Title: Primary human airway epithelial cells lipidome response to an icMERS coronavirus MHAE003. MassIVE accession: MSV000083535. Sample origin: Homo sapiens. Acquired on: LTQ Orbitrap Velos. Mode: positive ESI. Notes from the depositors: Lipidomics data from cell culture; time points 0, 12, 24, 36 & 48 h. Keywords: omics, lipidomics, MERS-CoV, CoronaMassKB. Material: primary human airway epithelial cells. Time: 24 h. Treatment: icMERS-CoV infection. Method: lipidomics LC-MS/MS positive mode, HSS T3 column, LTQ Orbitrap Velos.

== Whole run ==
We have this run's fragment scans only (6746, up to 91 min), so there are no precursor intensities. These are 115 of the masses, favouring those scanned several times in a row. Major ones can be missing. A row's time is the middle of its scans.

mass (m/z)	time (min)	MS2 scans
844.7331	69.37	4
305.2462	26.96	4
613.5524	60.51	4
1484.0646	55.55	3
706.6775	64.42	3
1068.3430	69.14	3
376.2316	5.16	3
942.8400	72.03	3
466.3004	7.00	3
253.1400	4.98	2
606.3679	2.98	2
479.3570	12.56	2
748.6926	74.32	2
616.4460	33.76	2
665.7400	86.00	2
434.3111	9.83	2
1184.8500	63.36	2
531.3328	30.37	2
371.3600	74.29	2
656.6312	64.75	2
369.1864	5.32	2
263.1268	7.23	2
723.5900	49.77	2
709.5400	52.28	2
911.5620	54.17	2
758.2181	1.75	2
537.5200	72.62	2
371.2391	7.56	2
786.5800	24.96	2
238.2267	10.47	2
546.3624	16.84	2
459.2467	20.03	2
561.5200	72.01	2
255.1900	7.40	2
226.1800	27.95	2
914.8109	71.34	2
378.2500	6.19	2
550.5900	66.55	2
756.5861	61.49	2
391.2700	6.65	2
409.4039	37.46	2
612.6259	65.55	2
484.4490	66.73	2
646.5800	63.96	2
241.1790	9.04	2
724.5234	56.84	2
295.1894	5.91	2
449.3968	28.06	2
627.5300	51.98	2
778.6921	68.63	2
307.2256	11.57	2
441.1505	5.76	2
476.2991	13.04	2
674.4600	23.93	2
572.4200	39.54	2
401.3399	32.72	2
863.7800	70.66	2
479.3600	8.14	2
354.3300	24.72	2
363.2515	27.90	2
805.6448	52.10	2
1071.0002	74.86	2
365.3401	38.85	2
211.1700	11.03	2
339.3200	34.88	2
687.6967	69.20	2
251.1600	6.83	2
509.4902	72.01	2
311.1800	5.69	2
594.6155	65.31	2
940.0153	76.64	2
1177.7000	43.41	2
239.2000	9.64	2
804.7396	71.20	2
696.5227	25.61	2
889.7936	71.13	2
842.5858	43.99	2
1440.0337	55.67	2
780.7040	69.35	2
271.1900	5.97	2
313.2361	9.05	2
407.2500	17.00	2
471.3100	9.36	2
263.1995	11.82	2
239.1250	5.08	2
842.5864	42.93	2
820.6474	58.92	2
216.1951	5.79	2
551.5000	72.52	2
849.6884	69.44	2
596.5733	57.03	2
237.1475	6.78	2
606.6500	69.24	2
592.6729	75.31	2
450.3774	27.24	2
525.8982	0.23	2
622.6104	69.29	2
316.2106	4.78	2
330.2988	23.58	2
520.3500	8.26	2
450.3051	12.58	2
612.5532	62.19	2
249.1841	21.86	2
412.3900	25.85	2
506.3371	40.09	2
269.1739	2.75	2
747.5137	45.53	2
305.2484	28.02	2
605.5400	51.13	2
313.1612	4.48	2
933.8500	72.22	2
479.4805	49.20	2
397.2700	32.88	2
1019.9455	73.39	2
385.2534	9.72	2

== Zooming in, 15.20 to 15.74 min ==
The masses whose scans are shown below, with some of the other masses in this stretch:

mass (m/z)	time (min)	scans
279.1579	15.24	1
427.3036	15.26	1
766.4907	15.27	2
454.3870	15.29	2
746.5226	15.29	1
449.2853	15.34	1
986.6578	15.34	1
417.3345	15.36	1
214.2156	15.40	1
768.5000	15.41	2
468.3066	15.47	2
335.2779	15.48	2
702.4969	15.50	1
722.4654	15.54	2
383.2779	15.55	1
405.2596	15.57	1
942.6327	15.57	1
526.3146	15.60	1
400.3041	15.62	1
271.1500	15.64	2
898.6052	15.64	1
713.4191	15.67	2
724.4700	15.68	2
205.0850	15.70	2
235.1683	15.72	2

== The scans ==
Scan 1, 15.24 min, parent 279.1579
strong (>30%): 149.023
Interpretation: [M+H]+ of C16H22O4; a weak lead is Dibutyl phthalate, CCCCOC(=O)c1ccccc1C(=O)OCCCC or something close to it.
Fragment ions: 149.023 C8H5O3+ loss of C8H18O

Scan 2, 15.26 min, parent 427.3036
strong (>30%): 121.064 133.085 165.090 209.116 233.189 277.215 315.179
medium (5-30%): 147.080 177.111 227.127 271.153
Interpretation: Tentatively CC(C)(C)CC(C)(C)c1ccc(OCCOCCOCCOCCOCCO)cc1 (C24H42O6, [M+H]+).
Structure candidates for C24H42O6 [M+H]+, most likely first: 69% CC(C)(C)CC(C)(C)c1ccc(OCCOCCOCCOCCOCCO)cc1; 4% CCCCCC(C)(C)c1ccc(OCCOCCOCCOCCOCCO)cc1; 27% other
Fragment ions: 315.179 C16H27O6+ loss of C8H16; 277.215 C18H29O2+ loss of C6H14O4; 271.153 C14H23O5+ loss of C10H20O; 233.189 C16H25O+ loss of C8H18O5; 227.127 C12H19O4+; 209.116 C12H17O3+; 165.090 C10H13O2+; 147.080 C10H11O+; 121.064 C8H9O+

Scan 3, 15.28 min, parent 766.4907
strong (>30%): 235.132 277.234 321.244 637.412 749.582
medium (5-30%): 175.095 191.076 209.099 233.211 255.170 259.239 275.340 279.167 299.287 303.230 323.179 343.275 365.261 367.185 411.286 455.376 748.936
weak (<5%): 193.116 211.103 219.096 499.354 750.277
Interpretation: The ion is C38H72NO14+. A better scan would help confirm this.
Fragment ions: 637.412 C32H61O12+ loss of C6H11NO2; 323.179 C25H23+; 321.244 C23H31N+•; 303.230 C20H31O2+; 235.132 C14H19O3+; 233.211 C13H29O3+; 175.095 C8H15O4+

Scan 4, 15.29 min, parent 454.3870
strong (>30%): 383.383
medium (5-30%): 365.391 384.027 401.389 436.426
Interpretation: The ion is C27H52NO4+. A better scan would help confirm this. Some main peaks are unassigned, so the spectrum may be mixed.

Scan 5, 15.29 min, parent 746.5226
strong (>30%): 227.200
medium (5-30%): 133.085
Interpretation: [M+NH4]+ of C36H72O14; a weak lead is CCCCCCCCCCCC(=O)OCCOCCOCCOCCOCCOCCOCCOCCOCCOCCOCCOCCO or something close to it.
Fragment ions: 227.200 C14H27O2+; 133.085 C6H13O3+

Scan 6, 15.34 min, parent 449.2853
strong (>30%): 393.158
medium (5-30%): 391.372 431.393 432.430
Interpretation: Appears at about the same time as scan 2, and together they fit one molecule, C24H42O6, as [M+H]+ there and [M+Na]+ here. That would make the ion C24H42NaO6+.

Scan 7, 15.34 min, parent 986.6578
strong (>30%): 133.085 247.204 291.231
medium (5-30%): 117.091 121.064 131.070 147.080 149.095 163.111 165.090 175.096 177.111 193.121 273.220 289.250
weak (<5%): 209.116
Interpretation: Tentatively CCCCCCCCCc1ccc(OCCOCCOCCOCCOCCOCCOCCOCCOCCOCCOCCOCCOCCOCCOCCOCCOCCO)cc1 (C49H92O18, [M+NH4]+).
Structure candidates for C49H92O18 [M+NH4]+, most likely first: 60% CCCCCCCCCc1ccc(OCCOCCOCCOCCOCCOCCOCCOCCOCCOCCOCCOCCOCCOCCOCCOCCOCCO)cc1; 40% other
Fragment ions: 291.231 C19H31O2+; 273.220 C19H29O+; 247.204 C17H27O+; 209.116 C12H17O3+; 193.121 C12H17O2+; 177.111 C8H17O4+; 175.096 C8H15O4+; 165.090 C10H13O2+; 163.111 C11H15O+; 149.095 C10H13O+; 147.080 C10H11O+; 133.085 C6H13O3+; 131.070 C6H11O3+; 121.064 C8H9O+; 117.091 C6H13O2+

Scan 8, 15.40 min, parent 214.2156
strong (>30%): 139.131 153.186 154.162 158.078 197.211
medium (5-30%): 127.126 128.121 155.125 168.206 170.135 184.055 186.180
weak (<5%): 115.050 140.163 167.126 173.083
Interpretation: Ion formula probably C13H28NO+. A better scan would help confirm this. Some main peaks are unassigned, so the spectrum may be mixed.

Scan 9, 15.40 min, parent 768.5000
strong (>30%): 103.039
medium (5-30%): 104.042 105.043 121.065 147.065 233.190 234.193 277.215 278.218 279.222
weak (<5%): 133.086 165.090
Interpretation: By mass alone: 121.065 C8H9O+, 103.039 C4H7O3+. Formula: undetermined. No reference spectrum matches.

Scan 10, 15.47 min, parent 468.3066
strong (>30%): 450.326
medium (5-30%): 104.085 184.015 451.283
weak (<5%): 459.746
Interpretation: The ion is C22H47NO7P+. A better scan would help confirm this. Some main peaks are unassigned, so the spectrum may be mixed.

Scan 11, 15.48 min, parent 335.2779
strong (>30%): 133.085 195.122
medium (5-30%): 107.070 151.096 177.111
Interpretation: [M+H]+ of C18H38O5; a weak lead is 2-[2-[2-(2-decoxyethoxy)ethoxy]ethoxy]ethanol, CCCCCCCCCCOCCOCCOCCOCCO or something close to it.
Fragment ions: 195.122 C8H19O5+ loss of C10H20; 151.096 C6H15O4+ loss of C12H24O; 107.070 C4H11O3+

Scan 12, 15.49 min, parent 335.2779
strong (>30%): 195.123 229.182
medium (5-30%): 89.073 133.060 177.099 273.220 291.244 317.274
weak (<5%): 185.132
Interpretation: The ion is C18H39O5+. A better scan would help confirm this. Some main peaks are unassigned, so the spectrum may be mixed.

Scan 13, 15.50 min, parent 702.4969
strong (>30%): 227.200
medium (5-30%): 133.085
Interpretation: Likely CCCCCCCCCCCC(=O)OCCOCCOCCOCCOCCOCCOCCOCCOCCOCCOCCO or a close isomer (C34H68O13, [M+NH4]+).
Fragment ions: 227.200 C14H27O2+; 133.085 C6H13O3+

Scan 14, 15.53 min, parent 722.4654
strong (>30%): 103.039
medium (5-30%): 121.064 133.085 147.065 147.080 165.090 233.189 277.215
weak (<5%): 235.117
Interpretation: Tentatively CC(C)(C)CC(C)(C)c1ccc(OCCOCCOCCOCCOCCOCCOCCOCCOCCOCCOCC(=O)O)cc1 (C36H64O13, [M+NH4]+).
Structure candidates for C36H64O13 [M+NH4]+, most likely first: 54% CC(C)(C)CC(C)(C)c1ccc(OCCOCCOCCOCCOCCOCCOCCOCCOCCOCCOCC(=O)O)cc1; 14% CCCCCCCCc1ccc(OCCOCCOCCOCCOCCOCCOCCOCCOCCOCCOCC(=O)O)cc1; 32% other
Fragment ions: 277.215 C18H29O2+; 235.117 C10H19O6+; 233.189 C16H25O+; 165.090 C10H13O2+; 147.080 C10H11O+; 147.065 C6H11O4+; 133.085 C6H13O3+; 121.064 C8H9O+; 103.039 C4H7O3+

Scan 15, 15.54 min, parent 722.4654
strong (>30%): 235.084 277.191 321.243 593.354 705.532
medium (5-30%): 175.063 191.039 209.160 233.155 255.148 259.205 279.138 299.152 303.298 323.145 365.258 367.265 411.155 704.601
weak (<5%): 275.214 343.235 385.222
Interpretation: The ion is C36H68NO13+. A better scan would help confirm this.

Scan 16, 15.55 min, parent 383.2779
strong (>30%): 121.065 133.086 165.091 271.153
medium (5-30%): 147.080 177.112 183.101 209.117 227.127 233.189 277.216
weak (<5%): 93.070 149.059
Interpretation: [M+H]+ of C22H38O5, probably Triton X-45(n=4), CC(C)(C)CC(C)(C)c1ccc(OCCOCCOCCOCCO)cc1. Likely class: Benzene and substituted derivatives.
Structure candidates for C22H38O5 [M+H]+, most likely first: 75% Triton X-45(n=4), CC(C)(C)CC(C)(C)c1ccc(OCCOCCOCCOCCO)cc1; 25% other
Fragment ions: 277.216 C18H29O2+ loss of C4H10O3; 271.153 C14H23O5+ loss of C8H16; 233.189 C16H25O+ loss of C6H14O4; 227.127 C12H19O4+ loss of C10H20O; 209.117 C12H17O3+ loss of C10H22O2; 183.101 C10H15O3+; 165.091 C10H13O2+; 149.059 C9H9O2+; 147.080 C10H11O+; 121.065 C8H9O+; 93.070 C7H9+

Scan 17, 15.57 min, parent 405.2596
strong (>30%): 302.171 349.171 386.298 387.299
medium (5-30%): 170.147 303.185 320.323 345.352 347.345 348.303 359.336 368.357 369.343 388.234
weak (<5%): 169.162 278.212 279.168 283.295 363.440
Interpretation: Comes out with scan 16, and together they fit one molecule, C22H38O5, as [M+H]+ there and [M+Na]+ here. So this ion is probably C22H38NaO5+.

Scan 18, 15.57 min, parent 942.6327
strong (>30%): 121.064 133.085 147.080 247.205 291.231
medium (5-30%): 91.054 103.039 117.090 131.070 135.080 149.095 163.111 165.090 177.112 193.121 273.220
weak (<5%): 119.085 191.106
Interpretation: [M+NH4]+ of C47H88O17; a weak lead is CCCCCCCCCc1ccc(OCCOCCOCCOCCOCCOCCOCCOCCOCCOCCOCCOCCOCCOCCOCCOCCO)cc1 or something close to it.
Structure candidates for C47H88O17 [M+NH4]+, most likely first: 19% CCCCCCCCCc1ccc(OCCOCCOCCOCCOCCOCCOCCOCCOCCOCCOCCOCCOCCOCCOCCOCCO)cc1; 5% CCCCCC(C)(CC)c1ccc(OCCOCCOCCOCCOCCOCCOCCOCCOCCOCCOCCOCCOCCOCCOCCOCCO)cc1; 4% CCCCCCC(C)(C)c1ccc(OCCOCCOCCOCCOCCOCCOCCOCCOCCOCCOCCOCCOCCOCCOCCOCCO)cc1; 3% CCCC(C)(CC(C)C)c1ccc(OCCOCCOCCOCCOCCOCCOCCOCCOCCOCCOCCOCCOCCOCCOCCOCCO)cc1; 69% other
Fragment ions: 291.231 C19H31O2+; 273.220 C19H29O+; 247.205 C17H27O+; 193.121 C12H17O2+; 191.106 C12H15O2+; 177.112 C8H17O4+; 165.090 C10H13O2+; 163.111 C11H15O+; 149.095 C10H13O+; 147.080 C10H11O+; 135.080 C9H11O+; 133.085 C6H13O3+; 131.070 C6H11O3+; 121.064 C8H9O+; 119.085 C9H11+; 117.090 C6H13O2+; 103.039 C4H7O3+; 91.054 C7H7+

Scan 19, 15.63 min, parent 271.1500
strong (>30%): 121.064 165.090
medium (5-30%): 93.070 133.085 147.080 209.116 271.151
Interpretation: By mass alone: 93.070 C7H9+. Tentative formulas, best first: C12H24NaO5+, score 0.18. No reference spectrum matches.

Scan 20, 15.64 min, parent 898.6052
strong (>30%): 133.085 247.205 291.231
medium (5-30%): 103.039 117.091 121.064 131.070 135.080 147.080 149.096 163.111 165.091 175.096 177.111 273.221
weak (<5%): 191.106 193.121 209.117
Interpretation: [M+NH4]+ of C45H84O16; a weak lead is CCCCCCCCCc1ccc(OCCOCCOCCOCCOCCOCCOCCOCCOCCOCCOCCOCCOCCOCCOCCO)cc1 or something close to it.
Structure candidates for C45H84O16 [M+NH4]+, most likely first: 25% CCCCCCCCCc1ccc(OCCOCCOCCOCCOCCOCCOCCOCCOCCOCCOCCOCCOCCOCCOCCO)cc1; 4% CCCCCC(C)(CC)c1ccc(OCCOCCOCCOCCOCCOCCOCCOCCOCCOCCOCCOCCOCCOCCOCCO)cc1; 71% other
Fragment ions: 291.231 C19H31O2+; 273.221 C19H29O+; 247.205 C17H27O+; 209.117 C12H17O3+; 193.121 C12H17O2+; 191.106 C12H15O2+; 177.111 C8H17O4+; 175.096 C8H15O4+; 165.091 C10H13O2+; 163.111 C11H15O+; 149.096 C10H13O+; 147.080 C10H11O+; 135.080 C9H11O+; 133.085 C6H13O3+; 131.070 C6H11O3+; 121.064 C8H9O+; 117.091 C6H13O2+; 103.039 C4H7O3+

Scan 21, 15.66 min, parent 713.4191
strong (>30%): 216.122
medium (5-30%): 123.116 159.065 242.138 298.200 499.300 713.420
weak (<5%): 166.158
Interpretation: Ion formula probably C36H61N2O12+.
Fragment ions: 713.420 precursor; 499.300 C25H43N2O8+; 298.200 C16H28NO4+; 242.138 C12H20NO4+; 216.122 C10H18NO4+; 166.158 C11H20N+; 159.065 C7H11O4+; 123.116 C9H15+

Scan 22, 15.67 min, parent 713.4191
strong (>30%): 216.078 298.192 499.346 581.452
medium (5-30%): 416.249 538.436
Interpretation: Tentative formulas, best first: C36H61N2O12+, score 0.10. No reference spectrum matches.

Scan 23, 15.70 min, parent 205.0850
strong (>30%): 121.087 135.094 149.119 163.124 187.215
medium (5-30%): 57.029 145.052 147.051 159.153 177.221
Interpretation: The ion is C12H13O3+. A better scan would help confirm this. Some main peaks are unassigned, so the spectrum may be mixed.

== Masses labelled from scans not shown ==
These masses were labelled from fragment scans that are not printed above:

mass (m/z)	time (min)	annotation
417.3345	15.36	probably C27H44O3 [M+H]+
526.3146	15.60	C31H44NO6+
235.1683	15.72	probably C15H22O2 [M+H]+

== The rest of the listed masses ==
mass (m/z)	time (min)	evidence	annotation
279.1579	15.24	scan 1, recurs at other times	tentatively Dibutyl phthalate or an isomer, C16H22O4 [M+H]+, usually a lab contaminant (perhaps background, or a peak's tail)
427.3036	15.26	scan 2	tentatively CC(C)(C)CC(C)(C)c1ccc(OCCOCCOCCOCCOCCO)cc1, C24H42O6 [M+H]+, usually a lab contaminant
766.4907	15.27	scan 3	probably C38H72NO14+, in a PEG-type series, so probably a contaminant
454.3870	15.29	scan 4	probably C27H52NO4+ (the spectrum may be mixed)
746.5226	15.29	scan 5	tentatively CCCCCCCCCCCC(=O)OCCOCCOCCOCCOCCOCCOCCOCCOCCOCCOCCOCCO or an isomer, C36H72O14 [M+NH4]+, usually a lab contaminant
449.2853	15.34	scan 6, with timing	probably [M+Na]+ of the molecule that gives 427.3036 (tentatively CC(C)(C)CC(C)(C)c1ccc(OCCOCCOCCOCCOCCO)cc1), usually a lab contaminant
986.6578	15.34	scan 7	tentatively CCCCCCCCCc1ccc(OCCOCCOCCOCCOCCOCCOCCOCCOCCOCCOCCOCCOCCOCCOCCOCCOCCO)cc1, C49H92O18 [M+NH4]+, usually a lab contaminant
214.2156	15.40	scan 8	tentatively C13H28NO+ (the spectrum may be mixed)
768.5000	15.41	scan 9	unknown
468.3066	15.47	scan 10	probably C22H47NO7P+ (the spectrum may be mixed)
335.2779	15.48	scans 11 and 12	tentatively 2-[2-[2-(2-decoxyethoxy)ethoxy]ethoxy]ethanol or an isomer, C18H38O5 [M+H]+, usually a lab contaminant
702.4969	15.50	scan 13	likely CCCCCCCCCCCC(=O)OCCOCCOCCOCCOCCOCCOCCOCCOCCOCCOCCO or an isomer, C34H68O13 [M+NH4]+, usually a lab contaminant
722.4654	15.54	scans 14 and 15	tentatively CC(C)(C)CC(C)(C)c1ccc(OCCOCCOCCOCCOCCOCCOCCOCCOCCOCCOCC(=O)O)cc1, C36H64O13 [M+NH4]+, usually a lab contaminant
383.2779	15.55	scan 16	likely Triton X-45(n=4), C22H38O5 [M+H]+, usually a lab contaminant
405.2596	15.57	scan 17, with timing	probably [M+Na]+ of the molecule that gives 383.2779 (likely Triton X-45(n=4)), usually a lab contaminant
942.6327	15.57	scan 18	tentatively CCCCCCCCCc1ccc(OCCOCCOCCOCCOCCOCCOCCOCCOCCOCCOCCOCCOCCOCCOCCOCCO)cc1 or an isomer, C47H88O17 [M+NH4]+, usually a lab contaminant
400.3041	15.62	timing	probably [M+NH4]+ of the molecule that gives 383.2779 (likely Triton X-45(n=4)), usually a lab contaminant
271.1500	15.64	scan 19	unknown
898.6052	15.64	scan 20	tentatively CCCCCCCCCc1ccc(OCCOCCOCCOCCOCCOCCOCCOCCOCCOCCOCCOCCOCCOCCOCCO)cc1 or an isomer, C45H84O16 [M+NH4]+, usually a lab contaminant
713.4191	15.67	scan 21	tentatively C36H61N2O12+
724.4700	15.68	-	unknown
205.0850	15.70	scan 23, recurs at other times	probably C12H13O3+ (the spectrum may be mixed) (perhaps background, or a peak's tail)

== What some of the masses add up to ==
- At 15.26 min, 2 masses probably come from one molecule, tentatively CC(C)(C)CC(C)(C)c1ccc(OCCOCCOCCOCCOCCO)cc1 (C24H42O6), usually a lab contaminant: 427.3036 [M+H]+ and 449.2853 [M+Na]+.
- At 15.55 min, 3 masses probably come from one molecule, likely Triton X-45(n=4) (C22H38O5), usually a lab contaminant: 383.2779 [M+H]+, 405.2596 [M+Na]+ and 400.3041 [M+NH4]+.